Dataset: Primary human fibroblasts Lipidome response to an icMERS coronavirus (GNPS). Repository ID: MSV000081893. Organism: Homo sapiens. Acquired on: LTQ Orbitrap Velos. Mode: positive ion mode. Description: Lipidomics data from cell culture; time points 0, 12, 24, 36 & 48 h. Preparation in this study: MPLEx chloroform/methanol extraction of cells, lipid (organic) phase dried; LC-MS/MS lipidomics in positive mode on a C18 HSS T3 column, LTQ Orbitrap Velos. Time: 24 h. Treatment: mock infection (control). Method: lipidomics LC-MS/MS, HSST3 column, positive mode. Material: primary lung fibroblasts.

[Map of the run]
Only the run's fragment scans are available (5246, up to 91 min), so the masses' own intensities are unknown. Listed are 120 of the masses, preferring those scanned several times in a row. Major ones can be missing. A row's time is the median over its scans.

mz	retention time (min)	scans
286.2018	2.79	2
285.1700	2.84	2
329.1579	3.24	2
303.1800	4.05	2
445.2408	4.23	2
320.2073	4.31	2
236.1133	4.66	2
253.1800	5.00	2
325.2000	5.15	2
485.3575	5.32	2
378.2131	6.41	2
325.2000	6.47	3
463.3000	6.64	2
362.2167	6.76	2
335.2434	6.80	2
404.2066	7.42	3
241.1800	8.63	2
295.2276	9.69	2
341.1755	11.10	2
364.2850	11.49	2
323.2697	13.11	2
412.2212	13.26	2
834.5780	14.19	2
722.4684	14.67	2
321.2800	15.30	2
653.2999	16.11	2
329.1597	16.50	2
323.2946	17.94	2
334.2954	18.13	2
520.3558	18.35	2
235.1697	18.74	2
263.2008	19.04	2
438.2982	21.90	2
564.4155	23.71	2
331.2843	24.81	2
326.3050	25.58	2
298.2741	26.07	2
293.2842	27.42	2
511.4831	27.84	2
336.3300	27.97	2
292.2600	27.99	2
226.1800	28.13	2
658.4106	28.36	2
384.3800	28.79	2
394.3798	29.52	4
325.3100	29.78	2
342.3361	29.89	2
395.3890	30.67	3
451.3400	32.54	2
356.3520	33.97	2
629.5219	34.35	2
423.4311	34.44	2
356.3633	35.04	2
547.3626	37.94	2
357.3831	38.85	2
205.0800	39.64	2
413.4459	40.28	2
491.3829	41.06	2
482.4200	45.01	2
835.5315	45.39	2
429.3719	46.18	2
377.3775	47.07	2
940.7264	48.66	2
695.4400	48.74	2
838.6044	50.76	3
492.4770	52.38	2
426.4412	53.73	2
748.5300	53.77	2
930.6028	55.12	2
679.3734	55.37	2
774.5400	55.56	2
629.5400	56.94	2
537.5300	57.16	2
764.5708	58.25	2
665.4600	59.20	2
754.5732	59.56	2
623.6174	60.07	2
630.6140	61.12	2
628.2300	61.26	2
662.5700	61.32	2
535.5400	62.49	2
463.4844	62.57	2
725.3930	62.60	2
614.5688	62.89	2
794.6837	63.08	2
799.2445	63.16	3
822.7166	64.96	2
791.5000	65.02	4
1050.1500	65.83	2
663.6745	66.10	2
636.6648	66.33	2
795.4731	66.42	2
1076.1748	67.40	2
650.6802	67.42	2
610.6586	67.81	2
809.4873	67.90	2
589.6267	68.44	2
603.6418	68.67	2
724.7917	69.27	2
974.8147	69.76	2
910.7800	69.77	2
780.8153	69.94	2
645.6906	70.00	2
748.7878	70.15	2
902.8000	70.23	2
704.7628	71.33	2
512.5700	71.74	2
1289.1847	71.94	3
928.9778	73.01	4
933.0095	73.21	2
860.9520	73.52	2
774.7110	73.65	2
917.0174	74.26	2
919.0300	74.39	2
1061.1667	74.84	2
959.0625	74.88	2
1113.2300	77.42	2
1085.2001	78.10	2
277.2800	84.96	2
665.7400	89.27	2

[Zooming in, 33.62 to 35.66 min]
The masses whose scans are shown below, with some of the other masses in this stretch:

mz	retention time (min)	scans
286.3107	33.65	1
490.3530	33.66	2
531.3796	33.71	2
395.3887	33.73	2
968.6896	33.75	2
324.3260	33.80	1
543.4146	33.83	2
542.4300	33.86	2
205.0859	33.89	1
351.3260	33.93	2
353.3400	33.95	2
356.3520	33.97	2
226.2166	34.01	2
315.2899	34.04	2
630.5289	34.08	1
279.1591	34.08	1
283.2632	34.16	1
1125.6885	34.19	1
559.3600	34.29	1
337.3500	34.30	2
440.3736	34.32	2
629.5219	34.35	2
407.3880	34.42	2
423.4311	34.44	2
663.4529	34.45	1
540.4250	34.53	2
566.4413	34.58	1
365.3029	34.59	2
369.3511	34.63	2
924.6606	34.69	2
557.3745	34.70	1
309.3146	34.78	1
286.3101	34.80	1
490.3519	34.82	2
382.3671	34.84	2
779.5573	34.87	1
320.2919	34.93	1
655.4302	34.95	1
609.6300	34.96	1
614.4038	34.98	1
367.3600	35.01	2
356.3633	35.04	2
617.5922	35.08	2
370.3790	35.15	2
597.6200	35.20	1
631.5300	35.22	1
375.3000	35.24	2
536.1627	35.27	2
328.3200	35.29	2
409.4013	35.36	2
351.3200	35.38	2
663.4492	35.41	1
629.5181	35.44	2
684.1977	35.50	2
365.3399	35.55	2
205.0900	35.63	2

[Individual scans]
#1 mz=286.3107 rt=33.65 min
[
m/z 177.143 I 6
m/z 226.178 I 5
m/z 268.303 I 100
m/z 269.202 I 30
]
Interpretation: Best ion formula, uncertain: C18H40NO+.

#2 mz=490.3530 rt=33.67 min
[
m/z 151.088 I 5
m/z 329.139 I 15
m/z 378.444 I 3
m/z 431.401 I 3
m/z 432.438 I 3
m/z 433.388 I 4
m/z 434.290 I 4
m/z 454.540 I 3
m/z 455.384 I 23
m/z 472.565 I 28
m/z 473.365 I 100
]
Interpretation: Best ion formula, uncertain: C29H48NO5+. This scan alone may not settle the call. Much of the strong signal is not assigned to this ion.

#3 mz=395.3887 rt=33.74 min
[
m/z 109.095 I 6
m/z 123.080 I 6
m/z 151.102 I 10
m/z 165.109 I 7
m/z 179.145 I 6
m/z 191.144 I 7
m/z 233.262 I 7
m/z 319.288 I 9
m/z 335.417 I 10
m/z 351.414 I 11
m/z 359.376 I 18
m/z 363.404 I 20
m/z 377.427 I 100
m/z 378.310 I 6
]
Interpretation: Ion formula C26H51O2+; adduct and structure open. This scan alone may not settle the call. Much of the strong signal is not assigned to this ion.

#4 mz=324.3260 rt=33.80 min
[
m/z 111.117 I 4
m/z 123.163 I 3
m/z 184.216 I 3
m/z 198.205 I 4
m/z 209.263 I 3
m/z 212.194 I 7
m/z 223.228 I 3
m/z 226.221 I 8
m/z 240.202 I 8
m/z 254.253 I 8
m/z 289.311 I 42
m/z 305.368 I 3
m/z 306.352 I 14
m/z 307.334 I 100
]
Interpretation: Best ion formula, uncertain: C21H42NO+. This scan alone may not settle the call. Much of the strong signal is not assigned to this ion.

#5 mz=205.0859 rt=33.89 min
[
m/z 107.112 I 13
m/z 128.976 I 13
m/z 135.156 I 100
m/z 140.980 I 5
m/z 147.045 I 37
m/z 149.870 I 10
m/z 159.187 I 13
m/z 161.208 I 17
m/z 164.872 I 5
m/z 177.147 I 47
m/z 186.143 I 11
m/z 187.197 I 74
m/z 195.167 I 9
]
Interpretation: Ion formula C12H13O3+; adduct and structure open. This scan alone may not settle the call. Much of the strong signal is not assigned to this ion.

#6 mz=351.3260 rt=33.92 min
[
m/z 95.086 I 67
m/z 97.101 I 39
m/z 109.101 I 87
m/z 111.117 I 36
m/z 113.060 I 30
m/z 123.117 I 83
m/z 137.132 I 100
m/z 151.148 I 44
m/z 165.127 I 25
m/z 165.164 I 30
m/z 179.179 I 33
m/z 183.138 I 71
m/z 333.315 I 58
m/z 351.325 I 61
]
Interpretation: Ion formula C23H43O2+; adduct and structure open.
Assigned peaks:
- m/z 351.325 C23H43O2+ precursor
- m/z 333.315 C23H41O+ (loss of H2O)
- m/z 183.138 C11H19O2+ (loss of C12H24)
- m/z 179.179 C13H23+ (loss of C10H20O2)
- m/z 165.164 C12H21+ (loss of C11H22O2)
- m/z 165.127 C11H17O+ (loss of C12H26O)
- m/z 151.148 C11H19+
- m/z 137.132 C10H17+
- m/z 123.117 C9H15+
- m/z 113.060 C6H9O2+
- m/z 111.117 C8H15+
- m/z 109.101 C8H13+
- m/z 97.101 C7H13+
- m/z 95.086 C7H11+

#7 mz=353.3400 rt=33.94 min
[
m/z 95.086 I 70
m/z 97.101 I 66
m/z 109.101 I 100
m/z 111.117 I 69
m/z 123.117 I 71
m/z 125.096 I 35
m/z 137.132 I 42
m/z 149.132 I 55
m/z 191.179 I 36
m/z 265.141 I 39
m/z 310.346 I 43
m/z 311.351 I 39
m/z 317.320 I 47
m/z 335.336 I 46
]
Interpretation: C23H45O2+; most likely C23H44O2 as [M+H]+. No structure assigned.
Assigned peaks:
- m/z 317.320 C23H41+ (loss of 2 H2O)
- m/z 191.179 C14H23+
- m/z 149.132 C11H17+
- m/z 137.132 C10H17+
- m/z 125.096 C8H13O+
- m/z 123.117 C9H15+
- m/z 111.117 C8H15+
- m/z 109.101 C8H13+
- m/z 97.101 C7H13+
- m/z 95.086 C7H11+

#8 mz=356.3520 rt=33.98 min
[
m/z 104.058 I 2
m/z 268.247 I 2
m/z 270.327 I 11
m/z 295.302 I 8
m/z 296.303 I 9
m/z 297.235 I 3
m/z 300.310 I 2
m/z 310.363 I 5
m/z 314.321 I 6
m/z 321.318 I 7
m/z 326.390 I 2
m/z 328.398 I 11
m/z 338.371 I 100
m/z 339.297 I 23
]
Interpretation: Best ion formula, uncertain: C22H46NO2+. Much of the strong signal is not assigned to this ion.

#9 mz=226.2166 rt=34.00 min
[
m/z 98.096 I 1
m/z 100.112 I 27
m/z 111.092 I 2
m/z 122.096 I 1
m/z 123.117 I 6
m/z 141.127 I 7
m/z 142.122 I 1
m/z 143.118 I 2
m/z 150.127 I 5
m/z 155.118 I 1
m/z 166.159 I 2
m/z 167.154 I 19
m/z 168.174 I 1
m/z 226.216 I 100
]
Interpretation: Best ion formula, uncertain: C14H28NO+. This scan alone may not settle the call.
Assigned peaks:
- m/z 226.216 C14H28NO+ precursor
- m/z 168.174 C11H22N+ (loss of C3H6O)
- m/z 166.159 C11H20N+ (loss of C3H8O)
- m/z 142.122 C8H16NO+ (loss of C6H12)
- m/z 141.127 C9H17O+ (loss of C5H11N)
- m/z 123.117 C9H15+ (loss of C5H13NO)
- m/z 100.112 C6H14N+ (loss of C8H14O)

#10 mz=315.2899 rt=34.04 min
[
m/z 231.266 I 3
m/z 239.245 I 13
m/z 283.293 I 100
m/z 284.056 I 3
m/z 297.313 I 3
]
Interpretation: Ion formula C19H39O3+; adduct and structure open. This scan alone may not settle the call. Much of the strong signal is not assigned to this ion.

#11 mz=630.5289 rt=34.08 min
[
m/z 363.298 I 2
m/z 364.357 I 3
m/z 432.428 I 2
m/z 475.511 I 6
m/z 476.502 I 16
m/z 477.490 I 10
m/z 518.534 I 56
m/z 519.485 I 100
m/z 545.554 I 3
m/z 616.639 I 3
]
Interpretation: Reads as inorganic or metal-containing ion. This scan alone may not settle the call.

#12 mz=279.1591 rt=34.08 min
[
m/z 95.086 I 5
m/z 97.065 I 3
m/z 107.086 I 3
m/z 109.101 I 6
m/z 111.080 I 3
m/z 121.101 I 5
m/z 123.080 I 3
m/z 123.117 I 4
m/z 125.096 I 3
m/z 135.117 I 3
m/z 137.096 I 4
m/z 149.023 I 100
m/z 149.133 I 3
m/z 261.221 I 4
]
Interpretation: C16H23O4+; most likely C16H22O4 as [M+H]+. No structure assigned. Class: Benzene and substituted derivatives.
Assigned peaks:
- m/z 149.023 C8H5O3+ (loss of C8H18O)
- m/z 137.096 C9H13O+ (loss of C7H10O3)
- m/z 121.101 C9H13+ (loss of C7H10O4)
- m/z 109.101 C8H13+ (loss of C8H10O4)
- m/z 95.086 C7H11+ (loss of C9H12O4)

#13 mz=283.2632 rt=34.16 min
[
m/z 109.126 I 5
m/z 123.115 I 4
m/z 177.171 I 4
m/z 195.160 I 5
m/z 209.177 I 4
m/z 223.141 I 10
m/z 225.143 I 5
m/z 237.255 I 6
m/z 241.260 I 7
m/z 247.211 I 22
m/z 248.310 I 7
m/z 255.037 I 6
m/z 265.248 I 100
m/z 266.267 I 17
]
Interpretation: Best ion formula, uncertain: C18H35O2+. This scan alone may not settle the call.

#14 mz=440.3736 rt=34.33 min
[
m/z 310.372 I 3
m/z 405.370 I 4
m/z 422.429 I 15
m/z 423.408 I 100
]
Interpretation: Best ion formula, uncertain: C26H50NO4+. This scan alone may not settle the call. Much of the strong signal is not assigned to this ion.

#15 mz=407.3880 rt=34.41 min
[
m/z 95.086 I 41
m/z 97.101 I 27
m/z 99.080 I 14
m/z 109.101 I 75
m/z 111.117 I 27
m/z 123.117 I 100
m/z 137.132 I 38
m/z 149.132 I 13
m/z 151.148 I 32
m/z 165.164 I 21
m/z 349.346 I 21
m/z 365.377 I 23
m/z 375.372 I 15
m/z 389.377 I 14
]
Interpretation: C27H51O2+; most likely C27H50O2 as [M+H]+. No structure assigned.
Assigned peaks:
- m/z 389.377 C27H49O+ (loss of H2O)
- m/z 365.377 C25H49O+ (loss of C2H2O)
- m/z 349.346 C24H45O+ (loss of C3H6O)
- m/z 165.164 C12H21+
- m/z 151.148 C11H19+
- m/z 149.132 C11H17+
- m/z 137.132 C10H17+
- m/z 123.117 C9H15+
- m/z 111.117 C8H15+
- m/z 109.101 C8H13+
- m/z 99.080 C6H11O+
- m/z 97.101 C7H13+
- m/z 95.086 C7H11+

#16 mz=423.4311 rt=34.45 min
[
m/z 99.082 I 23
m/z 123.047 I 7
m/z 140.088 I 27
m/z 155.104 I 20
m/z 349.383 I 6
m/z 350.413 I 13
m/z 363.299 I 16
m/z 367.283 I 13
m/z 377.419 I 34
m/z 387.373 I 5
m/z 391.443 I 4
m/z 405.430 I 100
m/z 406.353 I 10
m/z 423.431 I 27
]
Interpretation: Best ion formula, uncertain: C27H55N2O+. This scan alone may not settle the call. Much of the strong signal is not assigned to this ion.

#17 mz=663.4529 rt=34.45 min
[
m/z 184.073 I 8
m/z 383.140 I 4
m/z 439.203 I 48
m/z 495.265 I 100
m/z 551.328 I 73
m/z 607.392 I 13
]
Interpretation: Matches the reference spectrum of Tris(2,4-di-tert-butylphenyl)phosphate. Formula C42H63O4P, ion [M+H]+, structure CC(C)(C)c1ccc(OP(=O)(Oc2ccc(C(C)(C)C)cc2C(C)(C)C)Oc2ccc(C(C)(C)C)cc2C(C)(C)C)c(C(C)(C)C)c1.
Assigned peaks:
- m/z 607.392 C38H56O4P+ (loss of C4H8)
- m/z 551.328 C34H48O4P+ (loss of C8H16)
- m/z 495.265 C30H40O4P+ (loss of C12H24)
- m/z 439.203 C26H32O4P+
- m/z 383.140 C22H24O4P+

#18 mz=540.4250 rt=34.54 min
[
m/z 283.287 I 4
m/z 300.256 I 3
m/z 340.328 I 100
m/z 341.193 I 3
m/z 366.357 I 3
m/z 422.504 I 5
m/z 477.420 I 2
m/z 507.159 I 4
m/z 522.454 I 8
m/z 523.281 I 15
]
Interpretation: Best ion formula, uncertain: C31H58NO6+. Much of the strong signal is not assigned to this ion.

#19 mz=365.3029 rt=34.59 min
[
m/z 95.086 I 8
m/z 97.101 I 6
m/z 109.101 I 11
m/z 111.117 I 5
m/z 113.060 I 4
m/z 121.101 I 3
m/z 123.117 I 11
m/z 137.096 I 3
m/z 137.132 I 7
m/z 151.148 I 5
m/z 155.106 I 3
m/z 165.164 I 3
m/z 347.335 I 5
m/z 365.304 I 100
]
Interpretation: Best ion formula, uncertain: C23H41O3+. This scan alone may not settle the call.
Assigned peaks:
- m/z 365.304 C23H41O3+ precursor
- m/z 165.164 C12H21+
- m/z 155.106 C9H15O2+
- m/z 151.148 C11H19+
- m/z 137.132 C10H17+
- m/z 137.096 C9H13O+
- m/z 123.117 C9H15+
- m/z 121.101 C9H13+
- m/z 113.060 C6H9O2+
- m/z 111.117 C8H15+
- m/z 109.101 C8H13+
- m/z 97.101 C7H13+
- m/z 95.086 C7H11+

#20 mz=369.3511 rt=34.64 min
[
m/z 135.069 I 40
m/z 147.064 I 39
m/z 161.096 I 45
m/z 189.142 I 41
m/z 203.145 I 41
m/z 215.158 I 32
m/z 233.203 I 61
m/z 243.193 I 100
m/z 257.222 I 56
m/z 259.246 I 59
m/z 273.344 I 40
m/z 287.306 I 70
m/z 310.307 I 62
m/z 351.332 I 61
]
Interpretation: Ion formula C27H45+; adduct and structure open. This scan alone may not settle the call. Much of the strong signal is not assigned to this ion.

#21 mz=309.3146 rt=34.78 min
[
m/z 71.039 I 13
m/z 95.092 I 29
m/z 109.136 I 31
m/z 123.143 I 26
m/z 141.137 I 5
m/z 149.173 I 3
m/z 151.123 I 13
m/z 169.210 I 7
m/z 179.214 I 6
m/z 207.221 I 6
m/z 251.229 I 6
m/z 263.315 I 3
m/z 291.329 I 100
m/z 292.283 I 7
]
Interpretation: Ion formula C21H41O+; adduct and structure open. This scan alone may not settle the call.

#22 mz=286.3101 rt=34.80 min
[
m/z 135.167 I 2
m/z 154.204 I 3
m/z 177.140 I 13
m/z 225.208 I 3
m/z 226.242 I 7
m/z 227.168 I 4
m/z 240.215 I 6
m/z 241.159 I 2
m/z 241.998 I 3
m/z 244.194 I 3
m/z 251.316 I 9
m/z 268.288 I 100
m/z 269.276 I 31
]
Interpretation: Best ion formula, uncertain: C18H40NO+. This scan alone may not settle the call.

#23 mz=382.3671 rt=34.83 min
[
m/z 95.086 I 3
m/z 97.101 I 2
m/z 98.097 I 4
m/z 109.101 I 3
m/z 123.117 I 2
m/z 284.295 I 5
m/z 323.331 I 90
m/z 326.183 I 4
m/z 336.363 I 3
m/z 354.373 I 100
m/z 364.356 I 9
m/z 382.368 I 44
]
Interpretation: C24H48NO2+; most likely C24H47NO2 as [M+H]+. No structure assigned.
Assigned peaks:
- m/z 382.368 C24H48NO2+ precursor
- m/z 364.356 C24H46NO+ (loss of H2O)
- m/z 354.373 C23H48NO+ (loss of CO)
- m/z 323.331 C22H43O+ (loss of C2H5NO)
- m/z 284.295 C18H38NO+ (loss of C6H10O)
- m/z 98.097 C6H12N+

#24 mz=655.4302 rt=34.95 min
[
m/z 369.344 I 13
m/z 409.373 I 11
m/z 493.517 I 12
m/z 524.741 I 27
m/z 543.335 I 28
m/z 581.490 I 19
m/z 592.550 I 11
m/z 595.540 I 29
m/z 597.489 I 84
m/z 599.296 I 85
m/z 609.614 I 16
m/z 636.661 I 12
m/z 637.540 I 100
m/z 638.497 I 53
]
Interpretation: Best ion formula, uncertain: C38H59N2O7+. Another ion of the same compound would help confirm this. Much of the strong signal is not assigned to this ion.

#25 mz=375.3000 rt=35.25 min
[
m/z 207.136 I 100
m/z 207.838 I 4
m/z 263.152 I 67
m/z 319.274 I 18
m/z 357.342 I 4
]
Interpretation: Best ion formula, uncertain: C23H39N2O2+.
Assigned peaks:
- m/z 319.274 C20H35N2O+ (loss of C3H4O)
- m/z 207.136 C13H19O2+ (loss of C10H20N2)

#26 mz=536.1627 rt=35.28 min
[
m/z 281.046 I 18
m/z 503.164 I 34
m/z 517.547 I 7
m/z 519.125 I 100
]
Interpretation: Reads as siloxane background ion. This scan alone may not settle the call.

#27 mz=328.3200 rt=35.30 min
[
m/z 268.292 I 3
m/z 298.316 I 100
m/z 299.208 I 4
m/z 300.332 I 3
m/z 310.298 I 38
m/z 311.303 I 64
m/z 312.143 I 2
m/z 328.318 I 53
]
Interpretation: Best ion formula, uncertain: C20H42NO2+. Much of the strong signal is not assigned to this ion.

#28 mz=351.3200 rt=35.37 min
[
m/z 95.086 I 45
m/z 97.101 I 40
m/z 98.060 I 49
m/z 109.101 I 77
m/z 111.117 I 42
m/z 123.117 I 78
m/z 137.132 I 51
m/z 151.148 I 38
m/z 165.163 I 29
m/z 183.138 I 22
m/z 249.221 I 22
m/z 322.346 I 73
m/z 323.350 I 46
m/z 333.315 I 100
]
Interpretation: Small ions: 151.148 C11H19+, 137.132 C10H17+, 123.117 C9H15+, 111.117 C8H15+, 109.101 C8H13+, 97.101 C7H13+, 95.086 C7H11+. No formula scored well. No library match.

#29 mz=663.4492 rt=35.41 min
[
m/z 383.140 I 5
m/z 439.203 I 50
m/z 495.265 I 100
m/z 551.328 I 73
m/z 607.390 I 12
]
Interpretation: Level 2: Tris(2,4-di-tert-butylphenyl)phosphate | C42H63O4P | [M+H]+ | CC(C)(C)c1ccc(OP(=O)(Oc2ccc(C(C)(C)C)cc2C(C)(C)C)Oc2ccc(C(C)(C)C)cc2C(C)(C)C)c(C(C)(C)C)c1.
Assigned peaks:
- m/z 607.390 C38H56O4P+ (loss of C4H8)
- m/z 551.328 C34H48O4P+ (loss of C8H16)
- m/z 495.265 C30H40O4P+ (loss of C12H24)
- m/z 439.203 C26H32O4P+
- m/z 383.140 C22H24O4P+

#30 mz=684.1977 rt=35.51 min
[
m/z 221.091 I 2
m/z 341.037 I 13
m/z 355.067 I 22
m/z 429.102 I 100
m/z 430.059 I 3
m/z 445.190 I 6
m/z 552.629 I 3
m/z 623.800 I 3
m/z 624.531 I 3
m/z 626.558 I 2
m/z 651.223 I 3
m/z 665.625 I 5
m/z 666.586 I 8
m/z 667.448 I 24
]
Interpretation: Reads as siloxane background ion. This scan alone may not settle the call.

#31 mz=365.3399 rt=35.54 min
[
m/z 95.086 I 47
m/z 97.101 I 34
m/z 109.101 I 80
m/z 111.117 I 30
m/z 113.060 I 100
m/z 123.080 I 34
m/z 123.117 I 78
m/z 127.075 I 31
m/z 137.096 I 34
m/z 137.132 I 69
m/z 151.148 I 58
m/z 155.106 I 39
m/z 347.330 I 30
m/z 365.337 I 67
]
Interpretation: Neutral losses: H2O to 347.330. Formula candidates: C24H45O2+ 0.88. Under C24H45O2+: assigned product ions: 347.330 C24H43O+, 155.106 C9H15O2+, 151.148 C11H19+, 137.132 C10H17+, 137.096 C9H13O+, 127.075 C7H11O2+, 123.117 C9H15+, 123.080 C8H11O+, 113.060 C6H9O2+, 111.117 C8H15+, 109.101 C8H13+, 97.101 C7H13+, 95.086 C7H11+. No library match.

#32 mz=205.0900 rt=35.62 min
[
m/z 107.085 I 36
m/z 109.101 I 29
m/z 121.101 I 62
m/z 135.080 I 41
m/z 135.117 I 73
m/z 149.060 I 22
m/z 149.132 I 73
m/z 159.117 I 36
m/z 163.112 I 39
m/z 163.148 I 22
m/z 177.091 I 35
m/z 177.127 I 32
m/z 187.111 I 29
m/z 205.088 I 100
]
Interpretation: Small ions: 109.101 C8H13+. No formula scored well. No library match.

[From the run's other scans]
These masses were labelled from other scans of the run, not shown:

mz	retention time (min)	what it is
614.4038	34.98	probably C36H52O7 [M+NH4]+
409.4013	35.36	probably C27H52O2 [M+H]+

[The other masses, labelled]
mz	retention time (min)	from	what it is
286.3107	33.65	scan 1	tentatively C18H40NO+
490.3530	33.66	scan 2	tentatively C29H48NO5+ (the spectrum may be mixed)
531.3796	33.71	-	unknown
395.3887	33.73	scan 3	probably C26H51O2+ (the spectrum may be mixed)
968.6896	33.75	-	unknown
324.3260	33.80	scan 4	tentatively C21H42NO+ (the spectrum may be mixed)
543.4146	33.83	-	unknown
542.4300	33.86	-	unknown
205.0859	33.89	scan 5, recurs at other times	probably C12H13O3+ (the spectrum may be mixed) (perhaps background, or a peak's tail)
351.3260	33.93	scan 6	C23H43O2+
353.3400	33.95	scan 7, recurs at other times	probably C23H44O2 [M+H]+ (perhaps background, or a peak's tail)
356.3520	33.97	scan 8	tentatively C22H46NO2+ (the spectrum may be mixed)
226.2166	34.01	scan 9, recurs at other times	tentatively C14H28NO+ (perhaps background, or a peak's tail)
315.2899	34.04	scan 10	probably C19H39O3+ (the spectrum may be mixed)
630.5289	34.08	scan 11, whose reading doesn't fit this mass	unknown
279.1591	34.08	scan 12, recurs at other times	probably C16H22O4 [M+H]+ (perhaps background, or a peak's tail)
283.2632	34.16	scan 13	tentatively C18H35O2+
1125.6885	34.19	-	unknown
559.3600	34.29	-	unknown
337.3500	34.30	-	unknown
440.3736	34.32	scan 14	tentatively C26H50NO4+ (the spectrum may be mixed)
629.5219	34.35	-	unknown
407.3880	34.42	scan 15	probably C27H50O2 [M+H]+
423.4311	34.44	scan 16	tentatively C27H55N2O+ (the spectrum may be mixed)
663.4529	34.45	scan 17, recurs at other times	putatively Tris(2,4-di-tert-butylphenyl)phosphate, C42H63O4P [M+H]+, usually a lab contaminant (perhaps background, or a peak's tail)
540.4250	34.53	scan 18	tentatively C31H58NO6+ (the spectrum may be mixed)
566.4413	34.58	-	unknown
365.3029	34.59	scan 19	tentatively C23H41O3+
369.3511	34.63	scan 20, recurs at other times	probably C27H45+ (the spectrum may be mixed) (perhaps background, or a peak's tail)
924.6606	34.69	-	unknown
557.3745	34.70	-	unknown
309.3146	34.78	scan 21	probably C21H41O+
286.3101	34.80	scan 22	tentatively C18H40NO+
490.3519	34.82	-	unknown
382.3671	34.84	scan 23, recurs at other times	probably C24H47NO2 [M+H]+ (perhaps background, or a peak's tail)
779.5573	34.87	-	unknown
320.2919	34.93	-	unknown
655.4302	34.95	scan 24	tentatively C38H59N2O7+ (the spectrum may be mixed)
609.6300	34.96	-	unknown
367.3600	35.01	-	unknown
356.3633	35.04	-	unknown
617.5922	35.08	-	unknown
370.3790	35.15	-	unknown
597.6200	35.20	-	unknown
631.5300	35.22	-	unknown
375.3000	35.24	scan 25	tentatively C23H39N2O2+
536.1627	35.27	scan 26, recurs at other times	probably a siloxane background ion (perhaps background, or a peak's tail)
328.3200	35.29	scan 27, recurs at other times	tentatively C20H42NO2+ (the spectrum may be mixed) (perhaps background, or a peak's tail)
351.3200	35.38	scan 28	unknown
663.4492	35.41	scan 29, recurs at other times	putatively Tris(2,4-di-tert-butylphenyl)phosphate, C42H63O4P [M+H]+, usually a lab contaminant (perhaps background, or a peak's tail)
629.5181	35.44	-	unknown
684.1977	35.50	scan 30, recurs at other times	probably a siloxane background ion (perhaps background, or a peak's tail)
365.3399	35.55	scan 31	unknown
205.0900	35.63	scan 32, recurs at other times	unknown (perhaps background, or a peak's tail)